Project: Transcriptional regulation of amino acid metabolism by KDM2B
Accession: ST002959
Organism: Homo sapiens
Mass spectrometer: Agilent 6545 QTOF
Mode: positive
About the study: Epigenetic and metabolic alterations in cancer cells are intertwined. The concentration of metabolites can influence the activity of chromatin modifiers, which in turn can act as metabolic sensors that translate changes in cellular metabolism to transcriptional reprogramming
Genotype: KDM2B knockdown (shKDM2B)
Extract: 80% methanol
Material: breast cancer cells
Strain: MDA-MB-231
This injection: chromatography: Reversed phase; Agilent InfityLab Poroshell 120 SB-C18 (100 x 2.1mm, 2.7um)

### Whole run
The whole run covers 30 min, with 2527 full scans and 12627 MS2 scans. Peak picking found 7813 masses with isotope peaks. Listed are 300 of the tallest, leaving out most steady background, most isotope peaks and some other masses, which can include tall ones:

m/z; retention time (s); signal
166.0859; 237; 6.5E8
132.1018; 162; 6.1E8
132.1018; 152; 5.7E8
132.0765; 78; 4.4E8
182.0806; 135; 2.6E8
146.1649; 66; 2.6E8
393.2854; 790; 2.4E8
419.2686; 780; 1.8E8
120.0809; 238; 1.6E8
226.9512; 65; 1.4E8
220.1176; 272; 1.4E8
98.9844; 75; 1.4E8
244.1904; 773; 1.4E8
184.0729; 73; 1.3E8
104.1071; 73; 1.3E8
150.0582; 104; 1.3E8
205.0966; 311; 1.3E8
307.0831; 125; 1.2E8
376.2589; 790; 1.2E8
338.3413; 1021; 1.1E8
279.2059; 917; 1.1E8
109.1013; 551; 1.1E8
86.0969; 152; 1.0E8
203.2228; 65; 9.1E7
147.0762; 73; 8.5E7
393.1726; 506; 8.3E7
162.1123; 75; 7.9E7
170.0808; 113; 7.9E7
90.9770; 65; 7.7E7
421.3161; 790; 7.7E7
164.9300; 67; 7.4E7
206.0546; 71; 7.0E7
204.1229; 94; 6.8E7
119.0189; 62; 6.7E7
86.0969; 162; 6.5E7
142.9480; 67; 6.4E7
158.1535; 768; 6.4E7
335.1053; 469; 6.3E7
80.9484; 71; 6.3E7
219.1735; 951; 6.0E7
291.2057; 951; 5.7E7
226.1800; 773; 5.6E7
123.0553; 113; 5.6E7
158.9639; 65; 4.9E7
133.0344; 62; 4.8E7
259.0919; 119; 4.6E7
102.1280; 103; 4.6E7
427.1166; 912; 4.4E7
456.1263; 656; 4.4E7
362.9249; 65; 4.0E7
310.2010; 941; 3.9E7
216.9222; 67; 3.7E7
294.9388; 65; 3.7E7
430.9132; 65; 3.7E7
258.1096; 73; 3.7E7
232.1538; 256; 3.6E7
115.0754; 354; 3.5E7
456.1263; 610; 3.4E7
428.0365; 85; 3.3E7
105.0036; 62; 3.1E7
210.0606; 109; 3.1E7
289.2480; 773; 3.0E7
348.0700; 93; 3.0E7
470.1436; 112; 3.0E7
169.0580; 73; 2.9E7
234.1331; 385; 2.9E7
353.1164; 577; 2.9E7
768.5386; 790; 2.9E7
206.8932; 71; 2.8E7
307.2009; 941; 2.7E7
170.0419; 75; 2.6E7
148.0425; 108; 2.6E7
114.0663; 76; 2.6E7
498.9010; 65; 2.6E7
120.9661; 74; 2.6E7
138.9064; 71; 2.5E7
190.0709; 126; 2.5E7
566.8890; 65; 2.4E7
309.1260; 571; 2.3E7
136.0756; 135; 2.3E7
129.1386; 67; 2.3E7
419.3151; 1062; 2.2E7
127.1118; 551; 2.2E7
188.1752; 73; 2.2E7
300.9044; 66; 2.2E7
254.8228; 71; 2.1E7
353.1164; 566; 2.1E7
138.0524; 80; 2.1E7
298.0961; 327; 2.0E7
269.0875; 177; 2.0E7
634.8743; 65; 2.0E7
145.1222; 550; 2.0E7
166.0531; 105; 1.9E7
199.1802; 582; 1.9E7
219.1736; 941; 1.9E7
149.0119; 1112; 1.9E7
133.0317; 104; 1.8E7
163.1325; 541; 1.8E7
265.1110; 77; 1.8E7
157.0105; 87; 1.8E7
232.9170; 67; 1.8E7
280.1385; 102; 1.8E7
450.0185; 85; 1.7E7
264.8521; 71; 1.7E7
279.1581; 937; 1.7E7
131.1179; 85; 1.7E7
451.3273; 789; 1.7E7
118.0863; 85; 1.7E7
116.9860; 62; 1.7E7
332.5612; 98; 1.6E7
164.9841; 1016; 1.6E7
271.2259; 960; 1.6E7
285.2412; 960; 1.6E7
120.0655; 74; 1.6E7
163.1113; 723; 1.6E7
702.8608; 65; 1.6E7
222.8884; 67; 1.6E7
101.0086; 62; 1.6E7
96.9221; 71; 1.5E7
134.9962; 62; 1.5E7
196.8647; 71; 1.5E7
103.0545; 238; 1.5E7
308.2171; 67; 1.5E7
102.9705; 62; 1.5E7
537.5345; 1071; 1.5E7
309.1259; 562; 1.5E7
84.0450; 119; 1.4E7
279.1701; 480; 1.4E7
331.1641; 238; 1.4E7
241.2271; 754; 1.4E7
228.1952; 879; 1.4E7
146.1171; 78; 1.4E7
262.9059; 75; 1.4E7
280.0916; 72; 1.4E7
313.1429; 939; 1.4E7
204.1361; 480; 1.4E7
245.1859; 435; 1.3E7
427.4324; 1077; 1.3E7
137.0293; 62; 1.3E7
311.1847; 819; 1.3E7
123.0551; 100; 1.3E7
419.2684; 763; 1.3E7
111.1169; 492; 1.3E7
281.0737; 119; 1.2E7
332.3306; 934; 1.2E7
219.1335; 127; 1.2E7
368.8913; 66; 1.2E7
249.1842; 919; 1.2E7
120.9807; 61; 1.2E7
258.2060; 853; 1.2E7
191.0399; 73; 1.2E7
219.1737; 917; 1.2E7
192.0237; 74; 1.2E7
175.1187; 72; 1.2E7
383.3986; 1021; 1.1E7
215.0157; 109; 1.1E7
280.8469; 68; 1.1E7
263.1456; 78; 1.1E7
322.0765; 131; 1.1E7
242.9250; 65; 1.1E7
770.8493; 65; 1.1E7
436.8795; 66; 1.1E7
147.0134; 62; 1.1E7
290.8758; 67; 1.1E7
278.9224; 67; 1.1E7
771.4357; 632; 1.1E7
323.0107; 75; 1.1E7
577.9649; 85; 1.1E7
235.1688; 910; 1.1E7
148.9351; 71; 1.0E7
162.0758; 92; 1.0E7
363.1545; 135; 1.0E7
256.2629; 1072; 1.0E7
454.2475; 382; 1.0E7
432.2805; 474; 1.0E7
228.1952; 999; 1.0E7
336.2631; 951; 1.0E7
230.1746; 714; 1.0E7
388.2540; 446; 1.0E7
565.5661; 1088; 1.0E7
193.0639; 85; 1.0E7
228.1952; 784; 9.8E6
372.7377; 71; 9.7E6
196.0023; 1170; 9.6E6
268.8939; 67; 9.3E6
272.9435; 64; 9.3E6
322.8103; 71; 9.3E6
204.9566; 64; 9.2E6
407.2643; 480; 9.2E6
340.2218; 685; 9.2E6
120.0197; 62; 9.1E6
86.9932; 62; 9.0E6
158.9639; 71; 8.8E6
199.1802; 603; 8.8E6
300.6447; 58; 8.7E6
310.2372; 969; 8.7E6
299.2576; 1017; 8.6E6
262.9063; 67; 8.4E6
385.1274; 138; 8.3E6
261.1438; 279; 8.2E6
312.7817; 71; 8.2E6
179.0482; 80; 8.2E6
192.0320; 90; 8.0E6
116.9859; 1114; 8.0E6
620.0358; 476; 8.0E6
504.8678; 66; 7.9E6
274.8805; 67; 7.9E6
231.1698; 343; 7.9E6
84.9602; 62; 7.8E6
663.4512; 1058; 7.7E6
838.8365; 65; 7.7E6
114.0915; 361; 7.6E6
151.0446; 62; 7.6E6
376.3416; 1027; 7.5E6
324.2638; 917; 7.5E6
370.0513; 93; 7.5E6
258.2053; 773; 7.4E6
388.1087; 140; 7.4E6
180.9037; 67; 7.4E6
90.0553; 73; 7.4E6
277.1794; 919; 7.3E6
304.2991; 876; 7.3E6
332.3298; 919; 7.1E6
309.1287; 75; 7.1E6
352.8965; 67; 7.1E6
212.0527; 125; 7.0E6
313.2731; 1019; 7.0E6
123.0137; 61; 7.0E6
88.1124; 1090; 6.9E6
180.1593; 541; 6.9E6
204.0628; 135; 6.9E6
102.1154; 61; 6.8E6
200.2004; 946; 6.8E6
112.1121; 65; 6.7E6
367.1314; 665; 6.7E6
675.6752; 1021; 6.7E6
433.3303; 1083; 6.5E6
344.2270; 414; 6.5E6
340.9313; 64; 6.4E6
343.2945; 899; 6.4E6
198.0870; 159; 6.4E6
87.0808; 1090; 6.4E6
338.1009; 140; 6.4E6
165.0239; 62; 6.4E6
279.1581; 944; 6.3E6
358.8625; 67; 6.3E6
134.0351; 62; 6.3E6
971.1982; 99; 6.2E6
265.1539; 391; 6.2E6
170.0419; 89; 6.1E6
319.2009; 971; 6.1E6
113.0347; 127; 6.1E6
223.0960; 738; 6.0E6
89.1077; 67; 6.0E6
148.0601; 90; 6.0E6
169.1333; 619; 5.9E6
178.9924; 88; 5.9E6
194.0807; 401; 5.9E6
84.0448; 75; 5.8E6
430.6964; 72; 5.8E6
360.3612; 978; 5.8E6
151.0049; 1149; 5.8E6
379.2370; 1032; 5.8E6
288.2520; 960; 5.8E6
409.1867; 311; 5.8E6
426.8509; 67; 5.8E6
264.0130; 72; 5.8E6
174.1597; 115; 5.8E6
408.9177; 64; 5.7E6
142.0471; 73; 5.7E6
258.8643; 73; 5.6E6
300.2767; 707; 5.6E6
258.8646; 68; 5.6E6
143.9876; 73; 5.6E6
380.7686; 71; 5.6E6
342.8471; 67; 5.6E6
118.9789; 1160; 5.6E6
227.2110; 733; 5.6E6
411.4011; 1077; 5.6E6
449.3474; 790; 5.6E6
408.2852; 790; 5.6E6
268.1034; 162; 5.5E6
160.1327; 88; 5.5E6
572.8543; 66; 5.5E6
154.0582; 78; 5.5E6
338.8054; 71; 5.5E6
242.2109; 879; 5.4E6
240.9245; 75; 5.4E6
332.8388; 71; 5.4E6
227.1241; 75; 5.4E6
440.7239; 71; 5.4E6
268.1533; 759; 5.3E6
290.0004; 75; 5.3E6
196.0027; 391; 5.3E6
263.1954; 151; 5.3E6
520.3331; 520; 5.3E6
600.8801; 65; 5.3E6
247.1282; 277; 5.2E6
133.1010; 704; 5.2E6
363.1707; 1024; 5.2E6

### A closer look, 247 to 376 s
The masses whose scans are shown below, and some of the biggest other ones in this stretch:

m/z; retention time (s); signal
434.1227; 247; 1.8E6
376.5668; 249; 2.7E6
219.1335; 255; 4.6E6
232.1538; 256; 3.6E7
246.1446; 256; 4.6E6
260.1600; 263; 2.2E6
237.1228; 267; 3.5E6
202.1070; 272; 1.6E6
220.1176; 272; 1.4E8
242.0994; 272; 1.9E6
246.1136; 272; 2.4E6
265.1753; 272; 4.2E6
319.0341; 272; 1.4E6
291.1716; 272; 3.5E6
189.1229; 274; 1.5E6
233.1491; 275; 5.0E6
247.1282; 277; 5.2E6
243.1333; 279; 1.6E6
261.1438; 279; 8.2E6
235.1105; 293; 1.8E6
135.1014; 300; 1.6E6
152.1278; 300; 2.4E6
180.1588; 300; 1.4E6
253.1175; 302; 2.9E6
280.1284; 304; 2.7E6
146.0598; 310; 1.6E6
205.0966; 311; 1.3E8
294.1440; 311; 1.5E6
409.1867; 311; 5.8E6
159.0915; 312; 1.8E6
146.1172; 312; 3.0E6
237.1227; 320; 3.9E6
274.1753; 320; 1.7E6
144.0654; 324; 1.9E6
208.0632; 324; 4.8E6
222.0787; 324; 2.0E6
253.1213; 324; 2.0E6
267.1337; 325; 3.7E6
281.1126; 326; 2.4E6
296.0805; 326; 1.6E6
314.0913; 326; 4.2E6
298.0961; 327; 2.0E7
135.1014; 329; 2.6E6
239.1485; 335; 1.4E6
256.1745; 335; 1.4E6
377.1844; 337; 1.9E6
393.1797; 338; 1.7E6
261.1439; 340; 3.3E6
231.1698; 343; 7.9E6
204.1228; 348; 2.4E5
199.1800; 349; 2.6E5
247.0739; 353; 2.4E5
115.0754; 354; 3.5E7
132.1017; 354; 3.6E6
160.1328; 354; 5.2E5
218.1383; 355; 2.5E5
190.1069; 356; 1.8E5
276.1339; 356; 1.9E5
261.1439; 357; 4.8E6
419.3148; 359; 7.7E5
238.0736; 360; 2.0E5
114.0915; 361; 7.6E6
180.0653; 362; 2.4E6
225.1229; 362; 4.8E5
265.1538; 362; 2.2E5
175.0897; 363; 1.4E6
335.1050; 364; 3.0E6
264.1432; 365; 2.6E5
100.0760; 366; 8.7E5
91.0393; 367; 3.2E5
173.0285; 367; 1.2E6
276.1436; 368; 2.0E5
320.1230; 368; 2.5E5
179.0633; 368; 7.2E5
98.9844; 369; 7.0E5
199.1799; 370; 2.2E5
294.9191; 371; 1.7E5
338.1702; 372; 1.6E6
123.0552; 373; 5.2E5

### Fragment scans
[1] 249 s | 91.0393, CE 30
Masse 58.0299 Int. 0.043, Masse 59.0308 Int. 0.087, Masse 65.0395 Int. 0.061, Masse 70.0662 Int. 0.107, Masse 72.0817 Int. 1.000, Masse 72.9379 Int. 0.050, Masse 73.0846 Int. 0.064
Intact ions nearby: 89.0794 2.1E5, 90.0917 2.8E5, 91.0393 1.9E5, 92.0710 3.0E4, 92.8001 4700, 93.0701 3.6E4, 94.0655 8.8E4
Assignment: Unassigned.

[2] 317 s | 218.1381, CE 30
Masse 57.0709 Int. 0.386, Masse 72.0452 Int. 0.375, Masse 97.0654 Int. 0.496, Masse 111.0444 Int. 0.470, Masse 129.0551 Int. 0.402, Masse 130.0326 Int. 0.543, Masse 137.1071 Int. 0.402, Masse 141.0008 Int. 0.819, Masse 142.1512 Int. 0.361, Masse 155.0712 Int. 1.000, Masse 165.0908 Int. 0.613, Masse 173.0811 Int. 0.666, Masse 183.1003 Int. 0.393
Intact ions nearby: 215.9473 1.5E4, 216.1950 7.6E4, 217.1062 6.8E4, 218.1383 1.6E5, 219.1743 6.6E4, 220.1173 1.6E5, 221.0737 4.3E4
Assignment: The ion is C10H20NO4+. (p = 0.99).
Assigned peaks: 173.0811 C8H13O4+ loss of C2H7N; 165.0908 C10H13O2+ loss of 2 H2O + NH3; 155.0712 C8H11O3+; 129.0551 C6H9O3+ loss of C4H11NO; 111.0444 C6H7O2+; 97.0654 C6H9O+; 57.0709 C4H9+

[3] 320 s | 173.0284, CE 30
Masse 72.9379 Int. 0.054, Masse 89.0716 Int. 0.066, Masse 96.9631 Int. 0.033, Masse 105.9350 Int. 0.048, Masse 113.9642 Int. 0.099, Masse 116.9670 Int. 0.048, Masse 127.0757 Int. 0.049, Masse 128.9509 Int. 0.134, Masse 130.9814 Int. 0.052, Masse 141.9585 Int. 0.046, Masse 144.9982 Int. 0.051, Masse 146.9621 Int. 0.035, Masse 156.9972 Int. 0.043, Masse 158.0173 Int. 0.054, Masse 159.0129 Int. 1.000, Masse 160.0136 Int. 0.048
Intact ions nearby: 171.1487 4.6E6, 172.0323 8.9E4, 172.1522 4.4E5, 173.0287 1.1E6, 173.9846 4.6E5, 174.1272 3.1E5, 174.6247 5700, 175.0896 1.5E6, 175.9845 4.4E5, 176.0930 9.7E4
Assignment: Reads as inorganic or metal-containing ion. (p = 0.80)

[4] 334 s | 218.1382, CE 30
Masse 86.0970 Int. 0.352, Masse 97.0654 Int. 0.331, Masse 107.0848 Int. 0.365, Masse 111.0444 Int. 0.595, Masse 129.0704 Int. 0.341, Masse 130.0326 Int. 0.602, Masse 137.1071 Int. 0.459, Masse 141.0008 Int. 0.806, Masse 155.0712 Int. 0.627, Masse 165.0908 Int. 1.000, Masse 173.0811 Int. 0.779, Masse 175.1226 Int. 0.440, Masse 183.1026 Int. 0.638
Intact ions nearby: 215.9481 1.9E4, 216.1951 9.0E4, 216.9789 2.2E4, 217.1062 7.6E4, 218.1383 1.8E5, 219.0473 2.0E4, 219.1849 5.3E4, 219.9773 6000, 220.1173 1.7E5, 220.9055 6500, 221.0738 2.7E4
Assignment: The ion is C10H20NO4+. (p = 0.99).
Assigned peaks: 183.1026 C10H15O3+ loss of H2O + NH3; 173.0811 C8H13O4+ loss of C2H7N; 165.0908 C10H13O2+ loss of 2 H2O + NH3; 155.0712 C8H11O3+; 129.0704 C10H9+; 111.0444 C6H7O2+; 97.0654 C6H9O+

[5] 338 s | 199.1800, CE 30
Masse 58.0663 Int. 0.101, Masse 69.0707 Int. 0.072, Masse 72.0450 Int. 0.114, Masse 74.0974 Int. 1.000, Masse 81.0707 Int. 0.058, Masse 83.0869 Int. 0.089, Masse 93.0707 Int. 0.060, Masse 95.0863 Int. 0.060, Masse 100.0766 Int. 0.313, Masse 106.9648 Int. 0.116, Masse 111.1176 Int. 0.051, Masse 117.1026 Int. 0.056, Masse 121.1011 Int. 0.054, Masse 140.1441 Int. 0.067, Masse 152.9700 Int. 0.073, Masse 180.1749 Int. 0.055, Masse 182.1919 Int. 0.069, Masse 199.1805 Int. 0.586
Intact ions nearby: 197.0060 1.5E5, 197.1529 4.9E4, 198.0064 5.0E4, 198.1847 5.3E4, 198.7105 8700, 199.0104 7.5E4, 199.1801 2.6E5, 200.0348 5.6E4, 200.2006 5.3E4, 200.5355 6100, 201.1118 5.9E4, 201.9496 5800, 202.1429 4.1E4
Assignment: Likely formula C11H22N2O ([M+H]+, ion C11H23N2O+). (p = 0.93). Class: Organic carbonic acids and derivatives.
Assigned peaks: 199.1805 C11H23N2O+ (precursor); 140.1441 C9H18N+ loss of C2H5NO; 121.1011 C9H13+; 117.1026 C5H13N2O+ loss of C6H10; 111.1176 C8H15+ loss of C3H8N2O; 100.0766 C5H10NO+ loss of C6H13N; 95.0863 C7H11+; 93.0707 C7H9+; 81.0707 C6H9+; 74.0974 C4H12N+; 72.0450 C3H6NO+; 69.0707 C5H9+
Structure candidates for C11H22N2O [M+H]+, most likely first: 3-cyclohexyl-1,1-diethylurea, CCN(CC)C(=O)NC1CCCCC1 0.16; none of these 0.84

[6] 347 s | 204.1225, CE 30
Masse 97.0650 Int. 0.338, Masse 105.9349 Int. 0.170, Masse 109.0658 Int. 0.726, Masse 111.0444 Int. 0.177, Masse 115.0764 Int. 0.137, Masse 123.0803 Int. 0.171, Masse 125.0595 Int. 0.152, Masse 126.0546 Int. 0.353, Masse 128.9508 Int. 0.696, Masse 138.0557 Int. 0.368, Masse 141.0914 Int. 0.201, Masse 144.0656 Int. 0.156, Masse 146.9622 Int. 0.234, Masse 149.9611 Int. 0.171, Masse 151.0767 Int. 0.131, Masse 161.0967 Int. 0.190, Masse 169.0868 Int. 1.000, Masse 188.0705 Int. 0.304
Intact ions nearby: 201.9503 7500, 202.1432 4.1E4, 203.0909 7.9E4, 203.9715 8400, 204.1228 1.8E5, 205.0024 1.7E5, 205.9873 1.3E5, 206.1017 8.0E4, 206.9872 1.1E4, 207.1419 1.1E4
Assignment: The ion is C9H18NO4+. (p = 1.00).
Assigned peaks: 169.0868 C9H13O3+ loss of H2O + NH3; 151.0767 C9H11O2+ loss of 2 H2O + NH3; 141.0914 C8H13O2+ loss of CH5NO2; 125.0595 C7H9O2+; 123.0803 C8H11O+; 115.0764 C6H11O2+ loss of C3H7NO2; 111.0444 C6H7O2+; 109.0658 C7H9O+; 97.0650 C6H9O+

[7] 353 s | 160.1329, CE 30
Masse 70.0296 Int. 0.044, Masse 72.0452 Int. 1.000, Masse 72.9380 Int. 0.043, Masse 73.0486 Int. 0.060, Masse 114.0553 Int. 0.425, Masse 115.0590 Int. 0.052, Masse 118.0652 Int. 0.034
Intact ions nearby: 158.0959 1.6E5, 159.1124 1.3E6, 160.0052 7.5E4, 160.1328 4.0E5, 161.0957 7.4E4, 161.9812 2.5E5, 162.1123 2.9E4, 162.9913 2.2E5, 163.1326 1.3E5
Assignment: The ion is C8H18NO2+. (p = 0.96).
Assigned peaks: 72.0452 C3H6NO+ loss of C5H12O; 70.0296 C3H4NO+

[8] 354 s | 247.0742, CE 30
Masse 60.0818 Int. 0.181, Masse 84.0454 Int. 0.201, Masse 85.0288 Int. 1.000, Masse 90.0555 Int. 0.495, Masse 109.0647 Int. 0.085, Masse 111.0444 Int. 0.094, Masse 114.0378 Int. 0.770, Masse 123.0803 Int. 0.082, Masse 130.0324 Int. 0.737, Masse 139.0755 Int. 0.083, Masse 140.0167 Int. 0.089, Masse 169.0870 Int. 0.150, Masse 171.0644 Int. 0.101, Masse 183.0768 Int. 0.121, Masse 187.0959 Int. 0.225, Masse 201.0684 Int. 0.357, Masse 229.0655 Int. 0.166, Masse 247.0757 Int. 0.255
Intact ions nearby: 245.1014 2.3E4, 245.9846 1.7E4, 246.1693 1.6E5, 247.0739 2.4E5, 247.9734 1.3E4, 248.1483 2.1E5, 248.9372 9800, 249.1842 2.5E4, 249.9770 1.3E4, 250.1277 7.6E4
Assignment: The ion is C9H15N2O4S+. (p = 0.96). Class: Carboxylic acids and derivatives.
Assigned peaks: 247.0757 C9H15N2O4S+ (precursor); 229.0655 C9H13N2O3S+ loss of H2O; 183.0768 C8H11N2O3+ loss of CH4OS; 169.0870 C9H13O3+ loss of H2N2OS; 140.0167 C6H6NOS+; 139.0755 C8H11O2+; 130.0324 C5H8NOS+; 123.0803 C8H11O+; 114.0378 C5H8NS+; 111.0444 C6H7O2+; 109.0647 C7H9O+; 90.0555 C3H8NO2+; 85.0288 C4H5O2+; 84.0454 C4H6NO+; 60.0818 C3H10N+

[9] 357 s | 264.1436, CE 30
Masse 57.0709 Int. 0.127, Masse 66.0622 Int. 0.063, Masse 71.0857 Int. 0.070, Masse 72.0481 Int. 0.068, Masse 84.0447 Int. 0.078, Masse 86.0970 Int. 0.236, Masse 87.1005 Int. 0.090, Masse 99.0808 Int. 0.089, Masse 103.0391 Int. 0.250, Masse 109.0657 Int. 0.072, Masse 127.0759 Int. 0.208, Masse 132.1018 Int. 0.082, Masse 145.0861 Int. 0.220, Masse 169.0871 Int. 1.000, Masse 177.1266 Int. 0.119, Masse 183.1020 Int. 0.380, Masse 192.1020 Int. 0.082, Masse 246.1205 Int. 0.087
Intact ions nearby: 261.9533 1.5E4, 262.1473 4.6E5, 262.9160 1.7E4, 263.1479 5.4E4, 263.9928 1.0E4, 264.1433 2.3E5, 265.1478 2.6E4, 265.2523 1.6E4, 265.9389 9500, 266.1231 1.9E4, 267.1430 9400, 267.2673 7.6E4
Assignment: Best ion formula, uncertain: C11H22NO6+. (p = 0.78).
Assigned peaks: 192.1020 C11H14NO2+; 183.1020 C10H15O3+; 169.0871 C9H13O3+; 145.0861 C7H13O3+; 127.0759 C7H11O2+; 109.0657 C7H9O+; 103.0391 C4H7O3+; 99.0808 C6H11O+; 71.0857 C5H11+; 57.0709 C4H9+

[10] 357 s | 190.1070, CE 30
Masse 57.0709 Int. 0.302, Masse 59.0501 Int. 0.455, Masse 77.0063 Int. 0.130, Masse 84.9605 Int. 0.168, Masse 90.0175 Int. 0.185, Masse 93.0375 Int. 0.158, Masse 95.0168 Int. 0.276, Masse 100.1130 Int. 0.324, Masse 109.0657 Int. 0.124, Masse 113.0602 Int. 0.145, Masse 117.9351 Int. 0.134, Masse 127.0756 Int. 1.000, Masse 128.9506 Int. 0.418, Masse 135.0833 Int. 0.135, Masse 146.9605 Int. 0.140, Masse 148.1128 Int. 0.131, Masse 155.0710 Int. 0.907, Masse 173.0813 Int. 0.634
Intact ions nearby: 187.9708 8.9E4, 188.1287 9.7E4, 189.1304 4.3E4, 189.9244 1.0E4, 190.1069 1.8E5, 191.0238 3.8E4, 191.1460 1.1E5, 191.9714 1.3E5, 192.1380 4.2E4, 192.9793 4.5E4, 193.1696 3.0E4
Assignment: The ion is C8H16NO4+. (p = 0.99).
Assigned peaks: 173.0813 C8H13O4+ loss of NH3; 155.0710 C8H11O3+ loss of H2O + NH3; 127.0756 C7H11O2+ loss of CH5NO2; 113.0602 C6H9O2+ loss of C2H7NO2; 109.0657 C7H9O+; 59.0501 C3H7O+; 57.0709 C4H9+

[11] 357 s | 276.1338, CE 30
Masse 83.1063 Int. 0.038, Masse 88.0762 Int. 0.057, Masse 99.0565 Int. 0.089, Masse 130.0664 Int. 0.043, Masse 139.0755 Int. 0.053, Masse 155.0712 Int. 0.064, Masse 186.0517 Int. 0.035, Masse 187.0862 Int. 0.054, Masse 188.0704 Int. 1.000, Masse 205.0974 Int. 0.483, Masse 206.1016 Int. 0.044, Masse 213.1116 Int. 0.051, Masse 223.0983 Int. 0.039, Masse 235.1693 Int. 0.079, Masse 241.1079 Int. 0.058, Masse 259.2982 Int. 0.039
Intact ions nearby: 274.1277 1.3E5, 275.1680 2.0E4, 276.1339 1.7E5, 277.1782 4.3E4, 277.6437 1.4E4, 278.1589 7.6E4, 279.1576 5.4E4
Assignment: [M+H]+ of C14H17N3O3; probably Alanyl-tryptophan, CC(N)C(=O)NC(Cc1c[nH]c2ccccc12)C(=O)O or a near isomer. (p = 0.71).
Assigned peaks: 205.0974 C11H13N2O2+ loss of C3H5NO; 188.0704 C11H10NO2+ loss of C3H8N2O; 155.0712 C8H11O3+; 139.0755 C8H11O2+; 130.0664 C9H8N+; 99.0565 C4H7N2O+; 88.0762 C4H10NO+

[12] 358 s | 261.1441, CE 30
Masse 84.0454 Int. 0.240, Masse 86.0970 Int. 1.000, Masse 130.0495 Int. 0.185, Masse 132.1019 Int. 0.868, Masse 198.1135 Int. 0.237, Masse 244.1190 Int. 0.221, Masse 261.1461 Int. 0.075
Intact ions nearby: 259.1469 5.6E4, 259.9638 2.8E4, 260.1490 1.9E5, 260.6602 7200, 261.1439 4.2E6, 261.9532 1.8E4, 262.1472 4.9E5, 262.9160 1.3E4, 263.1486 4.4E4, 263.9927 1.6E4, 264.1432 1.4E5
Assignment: [M+H]+, C11H20N2O5, C(CC(C)C)(N=C(O)CCC(N)C(=O)O)C(=O)O, gamma-Glutamylleucine [level 2] No standard was run, so an isomer is possible.
Assigned peaks: 261.1461 C11H21N2O5+ (precursor); 244.1190 C11H18NO5+ loss of NH3; 198.1135 C10H16NO3+ loss of CH5NO2; 132.1019 C6H14NO2+; 130.0495 C5H8NO3+; 86.0970 C5H12N+; 84.0454 C4H6NO+

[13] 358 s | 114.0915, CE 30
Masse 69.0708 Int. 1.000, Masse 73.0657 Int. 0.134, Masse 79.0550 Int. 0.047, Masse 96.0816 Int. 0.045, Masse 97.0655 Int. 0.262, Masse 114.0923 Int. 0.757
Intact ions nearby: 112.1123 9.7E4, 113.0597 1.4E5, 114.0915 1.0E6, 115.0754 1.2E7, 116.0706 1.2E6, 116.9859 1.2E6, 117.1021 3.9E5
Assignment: The ion is C6H12NO+. (p = 1.00).
Assigned peaks: 114.0923 C6H12NO+ (precursor); 97.0655 C6H9O+ loss of NH3; 96.0816 C6H10N+ loss of H2O; 79.0550 C6H7+ loss of H2O + NH3; 73.0657 C4H9O+ loss of C2H3N; 69.0708 C5H9+ loss of CH3NO

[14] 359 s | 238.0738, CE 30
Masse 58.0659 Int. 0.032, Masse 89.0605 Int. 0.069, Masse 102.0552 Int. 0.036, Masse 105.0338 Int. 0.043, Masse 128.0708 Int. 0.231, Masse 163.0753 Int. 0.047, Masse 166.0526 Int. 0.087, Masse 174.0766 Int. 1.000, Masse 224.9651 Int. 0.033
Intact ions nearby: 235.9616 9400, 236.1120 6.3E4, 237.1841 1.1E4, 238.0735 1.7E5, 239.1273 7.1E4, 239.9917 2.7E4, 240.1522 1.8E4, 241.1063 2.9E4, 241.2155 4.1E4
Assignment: Likely formula C8H15NO5S ([M+H]+, ion C8H16NO5S+). (p = 0.99).
Assigned peaks: 174.0766 C7H12NO4+ loss of CH4OS; 128.0708 C6H10NO2+; 105.0338 C7H5O+; 89.0605 C4H9O2+
Structure candidates for C8H15NO5S [M+H]+, most likely first: CC(O)C(=O)NC(CCS(C)=O)C(=O)O (in silico) 0.20; none of these 0.80

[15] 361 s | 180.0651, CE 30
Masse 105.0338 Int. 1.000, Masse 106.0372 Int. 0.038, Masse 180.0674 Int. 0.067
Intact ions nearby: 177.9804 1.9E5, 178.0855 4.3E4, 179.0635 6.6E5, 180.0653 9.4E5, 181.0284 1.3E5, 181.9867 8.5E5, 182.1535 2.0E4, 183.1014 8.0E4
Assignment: The ion is C9H10NO3+. (p = 1.00). Class: Benzene and substituted derivatives.
Assigned peaks: 180.0674 C9H10NO3+ (precursor); 105.0338 C7H5O+ loss of C2H5NO2

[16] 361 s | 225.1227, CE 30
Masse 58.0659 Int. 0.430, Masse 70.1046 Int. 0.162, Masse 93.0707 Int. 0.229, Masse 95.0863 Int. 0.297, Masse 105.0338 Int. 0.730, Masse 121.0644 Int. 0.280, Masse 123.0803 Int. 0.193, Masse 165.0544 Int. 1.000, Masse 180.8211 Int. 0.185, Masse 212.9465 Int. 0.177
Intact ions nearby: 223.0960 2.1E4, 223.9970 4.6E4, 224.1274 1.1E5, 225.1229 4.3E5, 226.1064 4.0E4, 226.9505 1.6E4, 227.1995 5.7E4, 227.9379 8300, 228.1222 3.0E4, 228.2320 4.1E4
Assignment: The ion is C11H17N2O3+. (p = 0.99).
Assigned peaks: 165.0544 C9H9O3+ loss of C2H8N2; 123.0803 C8H11O+; 121.0644 C8H9O+; 105.0338 C7H5O+; 95.0863 C7H11+; 93.0707 C7H9+; 58.0659 C3H8N+

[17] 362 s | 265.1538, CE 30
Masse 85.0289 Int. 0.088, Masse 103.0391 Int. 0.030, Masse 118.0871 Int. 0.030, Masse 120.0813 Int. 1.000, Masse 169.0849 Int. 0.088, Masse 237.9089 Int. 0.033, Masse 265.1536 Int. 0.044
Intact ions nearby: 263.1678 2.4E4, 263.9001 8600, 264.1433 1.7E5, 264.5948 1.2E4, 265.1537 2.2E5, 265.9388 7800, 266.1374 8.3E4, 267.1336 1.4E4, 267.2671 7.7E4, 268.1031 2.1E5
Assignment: Formula C14H20N2O3, ion [M+H]+. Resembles Phenylalanylvaline (CC(C)C(NC(=O)C(N)Cc1ccccc1)C(=O)O) but not peak for peak; possibly an isomer.
Assigned peaks: 265.1536 C14H21N2O3+ (precursor); 120.0813 C8H10N+; 118.0871 C5H12NO2+

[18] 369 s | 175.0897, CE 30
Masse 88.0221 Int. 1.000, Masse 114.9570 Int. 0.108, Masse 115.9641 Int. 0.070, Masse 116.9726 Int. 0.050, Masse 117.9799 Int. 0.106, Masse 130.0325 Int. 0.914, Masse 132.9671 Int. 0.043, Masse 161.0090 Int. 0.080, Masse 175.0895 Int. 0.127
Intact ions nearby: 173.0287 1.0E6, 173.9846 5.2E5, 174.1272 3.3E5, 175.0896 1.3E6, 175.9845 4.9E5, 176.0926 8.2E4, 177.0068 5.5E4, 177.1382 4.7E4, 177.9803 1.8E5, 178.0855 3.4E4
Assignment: Likely formula C7H14N2OS ([M+H]+, ion C7H15N2OS+). (p = 0.89).
Assigned peaks: 175.0895 C7H15N2OS+ (precursor); 130.0325 C5H8NOS+ loss of C2H7N; 88.0221 C3H6NS+ loss of C4H9NO
Structure candidates for C7H14N2OS [M+H]+, most likely first: N,N-dimethylmorpholine-4-carbothioamide, CN(C)C(=S)N1CCOCC1 0.37; none of these 0.63

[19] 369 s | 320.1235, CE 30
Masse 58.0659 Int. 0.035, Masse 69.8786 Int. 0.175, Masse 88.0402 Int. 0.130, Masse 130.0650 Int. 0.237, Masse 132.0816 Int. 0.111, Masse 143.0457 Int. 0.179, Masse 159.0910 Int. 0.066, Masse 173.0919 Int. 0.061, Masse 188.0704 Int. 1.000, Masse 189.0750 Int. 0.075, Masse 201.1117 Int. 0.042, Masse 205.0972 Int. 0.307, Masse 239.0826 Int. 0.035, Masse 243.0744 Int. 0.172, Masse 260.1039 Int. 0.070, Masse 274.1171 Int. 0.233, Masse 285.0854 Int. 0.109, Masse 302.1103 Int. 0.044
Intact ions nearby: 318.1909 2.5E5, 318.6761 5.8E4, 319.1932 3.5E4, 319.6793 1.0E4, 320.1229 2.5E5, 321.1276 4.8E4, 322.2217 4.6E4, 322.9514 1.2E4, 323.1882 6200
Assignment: [M+H]+ of C15H17N3O5; a weak lead is aspartyltryptophan, NC(CC(=O)O)C(=O)NC(Cc1c[nH]c2ccccc12)C(=O)O or something close to it. (p = 0.54).
Assigned peaks: 260.1039 C13H14N3O3+ loss of C2H4O2; 205.0972 C11H13N2O2+; 188.0704 C11H10NO2+; 173.0919 C7H13N2O3+; 143.0457 C5H7N2O3+; 132.0816 C9H10N+; 130.0650 C9H8N+; 88.0402 C3H6NO2+

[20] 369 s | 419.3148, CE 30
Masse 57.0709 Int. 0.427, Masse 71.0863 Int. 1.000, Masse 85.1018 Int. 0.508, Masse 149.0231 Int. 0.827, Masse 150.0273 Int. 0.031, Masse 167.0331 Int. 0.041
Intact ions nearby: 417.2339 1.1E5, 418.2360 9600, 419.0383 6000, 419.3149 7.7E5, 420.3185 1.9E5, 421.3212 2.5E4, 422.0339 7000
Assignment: Small ions: 85.1018 C6H13+, 71.0863 C5H11+.

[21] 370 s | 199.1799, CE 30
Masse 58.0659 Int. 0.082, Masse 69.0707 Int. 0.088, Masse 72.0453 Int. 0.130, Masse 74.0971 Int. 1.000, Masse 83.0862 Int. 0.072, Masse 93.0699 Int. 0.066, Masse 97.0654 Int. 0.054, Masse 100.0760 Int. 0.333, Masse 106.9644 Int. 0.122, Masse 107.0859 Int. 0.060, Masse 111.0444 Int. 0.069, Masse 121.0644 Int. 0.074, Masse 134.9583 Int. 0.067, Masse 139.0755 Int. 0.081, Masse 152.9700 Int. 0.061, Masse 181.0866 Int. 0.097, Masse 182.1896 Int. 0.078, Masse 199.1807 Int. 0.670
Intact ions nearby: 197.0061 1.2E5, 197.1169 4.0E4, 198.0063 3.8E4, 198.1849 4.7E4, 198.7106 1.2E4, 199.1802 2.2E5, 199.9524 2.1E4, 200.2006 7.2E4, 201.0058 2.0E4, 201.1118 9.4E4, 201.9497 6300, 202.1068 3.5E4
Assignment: Likely formula C11H22N2O ([M+H]+, ion C11H23N2O+). (p = 0.88).
Assigned peaks: 199.1807 C11H23N2O+ (precursor); 107.0859 C8H11+; 100.0760 C5H10NO+ loss of C6H13N; 97.0654 C6H9O+; 93.0699 C7H9+; 83.0862 C6H11+; 74.0971 C4H12N+; 72.0453 C3H6NO+; 69.0707 C5H9+; 58.0659 C3H8N+
Structure candidates for C11H22N2O [M+H]+, most likely first: 3-cyclohexyl-1,1-diethylurea, CCN(CC)C(=O)NC1CCCCC1 0.42; 3-(cyclopentylmethyl)-1,1-diethylurea, CCN(CC)C(=O)NCC1CCCC1 0.06; none of these 0.52

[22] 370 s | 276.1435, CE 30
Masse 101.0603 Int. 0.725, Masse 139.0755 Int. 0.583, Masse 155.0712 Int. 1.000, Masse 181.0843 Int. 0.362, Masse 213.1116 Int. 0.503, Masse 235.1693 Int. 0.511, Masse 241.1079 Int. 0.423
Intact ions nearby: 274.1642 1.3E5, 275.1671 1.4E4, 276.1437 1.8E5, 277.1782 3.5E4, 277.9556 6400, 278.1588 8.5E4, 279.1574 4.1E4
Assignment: Best ion formula, uncertain: C12H22NO6+. (p = 0.51).
Assigned peaks: 241.1079 C12H17O5+ loss of H2O + NH3; 155.0712 C8H11O3+; 139.0755 C8H11O2+; 101.0603 C5H9O2+
Structure candidates for C12H18O6 [M+NH4]+, most likely first: CC(=O)C1(C)CC2(O)OC(C)(C(C)=O)OC2(C)O1 0.20; none of these 0.80

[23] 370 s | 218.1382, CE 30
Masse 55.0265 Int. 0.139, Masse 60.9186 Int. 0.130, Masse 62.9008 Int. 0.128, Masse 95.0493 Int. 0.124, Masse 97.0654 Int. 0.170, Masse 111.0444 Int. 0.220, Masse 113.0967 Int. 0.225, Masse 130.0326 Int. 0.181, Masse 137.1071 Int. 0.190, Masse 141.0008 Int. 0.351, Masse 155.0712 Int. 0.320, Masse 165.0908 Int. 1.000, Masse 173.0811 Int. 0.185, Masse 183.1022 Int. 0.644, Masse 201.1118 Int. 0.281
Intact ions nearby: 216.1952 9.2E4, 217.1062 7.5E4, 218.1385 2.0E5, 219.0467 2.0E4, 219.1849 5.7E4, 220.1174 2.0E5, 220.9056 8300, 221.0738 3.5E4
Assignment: Likely formula C10H16O4 ([M+NH4]+, ion C10H20NO4+). (p = 0.84).
Assigned peaks: 183.1022 C10H15O3+ loss of H2O + NH3; 173.0811 C8H13O4+ loss of C2H7N; 165.0908 C10H13O2+ loss of 2 H2O + NH3; 155.0712 C8H11O3+; 113.0967 C7H13O+; 111.0444 C6H7O2+; 97.0654 C6H9O+; 95.0493 C6H7O+

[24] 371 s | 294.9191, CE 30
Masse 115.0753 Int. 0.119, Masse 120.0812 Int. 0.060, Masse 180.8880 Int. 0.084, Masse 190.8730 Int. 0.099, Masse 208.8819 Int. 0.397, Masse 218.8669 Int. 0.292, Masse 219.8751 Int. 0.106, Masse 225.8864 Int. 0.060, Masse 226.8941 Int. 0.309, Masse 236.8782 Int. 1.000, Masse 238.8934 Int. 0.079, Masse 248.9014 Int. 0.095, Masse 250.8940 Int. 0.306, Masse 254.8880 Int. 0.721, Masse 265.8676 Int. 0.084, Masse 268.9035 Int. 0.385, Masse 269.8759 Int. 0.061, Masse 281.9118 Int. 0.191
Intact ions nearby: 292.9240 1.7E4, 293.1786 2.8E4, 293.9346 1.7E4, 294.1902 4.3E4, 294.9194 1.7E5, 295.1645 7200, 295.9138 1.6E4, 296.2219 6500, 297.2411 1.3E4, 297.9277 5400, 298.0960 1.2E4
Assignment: Reads as inorganic or metal-containing ion. (p = 0.80)

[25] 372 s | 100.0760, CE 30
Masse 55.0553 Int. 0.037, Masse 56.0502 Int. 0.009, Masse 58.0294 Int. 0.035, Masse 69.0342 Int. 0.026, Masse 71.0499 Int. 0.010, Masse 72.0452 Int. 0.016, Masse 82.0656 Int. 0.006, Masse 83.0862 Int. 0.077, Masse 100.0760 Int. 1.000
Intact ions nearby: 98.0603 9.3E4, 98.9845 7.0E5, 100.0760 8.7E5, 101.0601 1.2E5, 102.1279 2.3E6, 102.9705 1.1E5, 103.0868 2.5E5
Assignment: Best ion formula, uncertain: C5H10NO+. Possibly formed in the source. (p = 0.85).
Assigned peaks: 100.0760 C5H10NO+ (precursor); 82.0656 C5H8N+ loss of H2O; 72.0452 C3H6NO+ loss of C2H4; 71.0499 C4H7O+ loss of CH3N; 69.0342 C4H5O+ loss of CH5N; 58.0294 C2H4NO+ loss of C3H6; 56.0502 C3H6N+ loss of C2H4O; 55.0553 C4H7+ loss of CH3NO

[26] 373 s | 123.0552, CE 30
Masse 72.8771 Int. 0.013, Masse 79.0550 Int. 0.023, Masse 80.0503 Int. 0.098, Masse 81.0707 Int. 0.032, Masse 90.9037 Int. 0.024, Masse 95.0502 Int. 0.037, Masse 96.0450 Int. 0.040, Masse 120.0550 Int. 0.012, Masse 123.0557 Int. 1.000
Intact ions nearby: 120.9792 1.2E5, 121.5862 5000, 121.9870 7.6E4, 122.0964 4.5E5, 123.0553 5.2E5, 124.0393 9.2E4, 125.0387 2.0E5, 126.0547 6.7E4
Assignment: [M+H]+ of C6H6N2O; probably Nicotinamide, NC(=O)c1cccnc1 or a near isomer.

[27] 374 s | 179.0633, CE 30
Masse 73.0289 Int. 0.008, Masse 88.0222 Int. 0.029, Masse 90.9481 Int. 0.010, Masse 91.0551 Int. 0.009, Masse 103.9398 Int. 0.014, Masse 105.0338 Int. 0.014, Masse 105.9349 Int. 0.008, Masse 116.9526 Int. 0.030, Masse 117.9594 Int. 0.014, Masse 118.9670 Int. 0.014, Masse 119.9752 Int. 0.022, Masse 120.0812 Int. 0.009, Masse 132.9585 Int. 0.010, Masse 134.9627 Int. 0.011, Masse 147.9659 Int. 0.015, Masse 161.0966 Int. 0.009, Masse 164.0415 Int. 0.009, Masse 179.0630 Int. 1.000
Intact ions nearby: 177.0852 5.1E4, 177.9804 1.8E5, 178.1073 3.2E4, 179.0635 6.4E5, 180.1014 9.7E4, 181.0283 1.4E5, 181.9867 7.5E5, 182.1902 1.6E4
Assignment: Reads as inorganic or metal-containing ion. This scan alone may not settle the call. (p = 0.78)

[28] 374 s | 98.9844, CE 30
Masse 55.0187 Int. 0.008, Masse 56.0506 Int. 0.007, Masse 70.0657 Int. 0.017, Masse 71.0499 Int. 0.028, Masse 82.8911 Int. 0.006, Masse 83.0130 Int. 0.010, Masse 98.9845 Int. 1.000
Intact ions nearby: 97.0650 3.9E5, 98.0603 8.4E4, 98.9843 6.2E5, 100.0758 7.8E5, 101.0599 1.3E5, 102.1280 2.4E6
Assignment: Unknown.

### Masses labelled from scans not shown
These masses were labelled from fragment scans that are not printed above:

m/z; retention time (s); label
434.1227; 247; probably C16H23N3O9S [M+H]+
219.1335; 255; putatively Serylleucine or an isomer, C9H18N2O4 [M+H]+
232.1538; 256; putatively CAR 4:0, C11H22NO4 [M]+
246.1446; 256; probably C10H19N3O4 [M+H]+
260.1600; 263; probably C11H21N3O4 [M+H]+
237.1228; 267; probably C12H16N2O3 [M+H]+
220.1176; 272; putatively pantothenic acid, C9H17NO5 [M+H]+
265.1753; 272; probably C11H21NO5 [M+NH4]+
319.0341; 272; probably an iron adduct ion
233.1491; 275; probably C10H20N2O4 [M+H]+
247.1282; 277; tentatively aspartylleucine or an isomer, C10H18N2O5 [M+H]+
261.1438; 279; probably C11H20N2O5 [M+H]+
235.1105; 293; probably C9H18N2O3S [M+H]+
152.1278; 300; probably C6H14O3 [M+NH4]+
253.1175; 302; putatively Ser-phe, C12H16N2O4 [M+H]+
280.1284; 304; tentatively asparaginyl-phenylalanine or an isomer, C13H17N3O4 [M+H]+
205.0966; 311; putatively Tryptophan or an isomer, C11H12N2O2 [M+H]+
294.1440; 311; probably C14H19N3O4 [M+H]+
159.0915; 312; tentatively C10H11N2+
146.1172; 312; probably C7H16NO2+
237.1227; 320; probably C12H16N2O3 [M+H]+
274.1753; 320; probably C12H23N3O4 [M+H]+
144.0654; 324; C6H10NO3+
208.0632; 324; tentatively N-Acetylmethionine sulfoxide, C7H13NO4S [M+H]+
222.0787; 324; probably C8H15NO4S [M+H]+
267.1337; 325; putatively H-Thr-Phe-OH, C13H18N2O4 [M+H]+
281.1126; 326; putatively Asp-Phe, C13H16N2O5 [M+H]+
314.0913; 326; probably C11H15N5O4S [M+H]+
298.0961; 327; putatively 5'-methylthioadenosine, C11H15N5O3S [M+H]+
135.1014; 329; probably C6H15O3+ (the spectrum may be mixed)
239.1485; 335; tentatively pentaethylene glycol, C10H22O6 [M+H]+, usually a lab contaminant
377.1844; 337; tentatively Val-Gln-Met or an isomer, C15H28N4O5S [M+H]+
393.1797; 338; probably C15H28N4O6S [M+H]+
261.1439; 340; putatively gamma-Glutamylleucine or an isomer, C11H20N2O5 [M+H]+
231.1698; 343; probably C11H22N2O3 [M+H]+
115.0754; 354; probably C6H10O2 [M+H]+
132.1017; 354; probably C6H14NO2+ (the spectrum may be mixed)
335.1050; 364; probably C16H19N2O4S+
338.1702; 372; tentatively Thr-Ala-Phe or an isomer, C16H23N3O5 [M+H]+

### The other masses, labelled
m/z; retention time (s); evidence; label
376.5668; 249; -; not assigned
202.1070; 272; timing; probably [M+H-H2O]+ of the molecule that gives 220.1176 (putatively pantothenic acid)
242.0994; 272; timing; probably [M+Na]+ of the molecule that gives 220.1176 (putatively pantothenic acid)
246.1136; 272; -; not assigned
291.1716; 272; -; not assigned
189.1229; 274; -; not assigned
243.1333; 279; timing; probably [M+H-H2O]+ of the molecule that gives 261.1438 (C11H20N2O5)
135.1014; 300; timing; probably [M+H]+ of the molecule that gives 152.1278 (C6H14O3)
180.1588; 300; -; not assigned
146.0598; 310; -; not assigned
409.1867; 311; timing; probably [2M+H]+ of the molecule that gives 205.0966 (putatively Tryptophan or an isomer)
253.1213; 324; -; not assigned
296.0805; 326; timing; probably [M+H-H2O]+ of the molecule that gives 314.0913 (C11H15N5O4S)
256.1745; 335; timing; probably [M+NH4]+ of the molecule that gives 239.1485 (tentatively pentaethylene glycol), usually a lab contaminant
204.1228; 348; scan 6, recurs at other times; C9H18NO4+ (perhaps background, or a peak's tail)
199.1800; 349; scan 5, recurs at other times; probably C11H22N2O [M+H]+ (perhaps background, or a peak's tail)
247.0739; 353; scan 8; C9H15N2O4S+
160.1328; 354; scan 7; C8H18NO2+
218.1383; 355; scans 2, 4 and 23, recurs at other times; probably C10H16O4 [M+NH4]+ (perhaps background, or a peak's tail)
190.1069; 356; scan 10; C8H16NO4+
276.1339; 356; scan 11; likely Alanyl-tryptophan or an isomer, C14H17N3O3 [M+H]+
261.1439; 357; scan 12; putatively gamma-Glutamylleucine or an isomer, C11H20N2O5 [M+H]+
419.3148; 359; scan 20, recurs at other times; not assigned (perhaps background, or a peak's tail)
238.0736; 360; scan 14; probably C8H15NO5S [M+H]+
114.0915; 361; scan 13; C6H12NO+
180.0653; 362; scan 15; C9H10NO3+
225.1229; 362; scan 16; C11H17N2O3+
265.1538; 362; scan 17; tentatively Phenylalanylvaline or an isomer, C14H20N2O3 [M+H]+
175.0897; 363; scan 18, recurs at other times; probably C7H14N2OS [M+H]+ (perhaps background, or a peak's tail)
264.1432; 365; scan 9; tentatively C11H22NO6+
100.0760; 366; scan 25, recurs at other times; tentatively C5H10NO+ (perhaps background, or a peak's tail)
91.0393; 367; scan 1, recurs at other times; not assigned (perhaps background, or a peak's tail)
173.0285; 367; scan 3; probably an inorganic or metal-containing ion
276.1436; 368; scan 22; tentatively C12H22NO6+
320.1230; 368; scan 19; tentatively aspartyltryptophan or an isomer, C15H17N3O5 [M+H]+
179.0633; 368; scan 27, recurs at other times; probably an inorganic or metal-containing ion (perhaps background, or a peak's tail)
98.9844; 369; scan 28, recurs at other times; not assigned (perhaps background, or a peak's tail)
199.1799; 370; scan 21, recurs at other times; probably C11H22N2O [M+H]+ (perhaps background, or a peak's tail)
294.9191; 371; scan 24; probably an inorganic or metal-containing ion
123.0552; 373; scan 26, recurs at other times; likely Nicotinamide or an isomer, C6H6N2O [M+H]+ (perhaps background, or a peak's tail)

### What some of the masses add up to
- At 272 s, 3 masses probably come from one molecule, putatively pantothenic acid (C9H17NO5): 220.1176 [M+H]+, 242.0994 [M+Na]+ and 202.1070 [M+H-H2O]+.
- At 279 s, 2 masses probably come from one molecule, C11H20N2O5: 261.1438 [M+H]+ and 243.1333 [M+H-H2O]+.
- At 300 s, 2 masses probably come from one molecule, C6H14O3: 152.1278 [M+NH4]+ and 135.1014 [M+H]+.
- At 311 s, 2 masses probably come from one molecule, putatively Tryptophan or an isomer (C11H12N2O2): 205.0966 [M+H]+ and 409.1867 [2M+H]+.
- At 326 s, 2 masses probably come from one molecule, C11H15N5O4S: 314.0913 [M+H]+ and 296.0805 [M+H-H2O]+.
- At 335 s, 2 masses probably come from one molecule, tentatively pentaethylene glycol (C10H22O6), usually a lab contaminant: 239.1485 [M+H]+ and 256.1745 [M+NH4]+.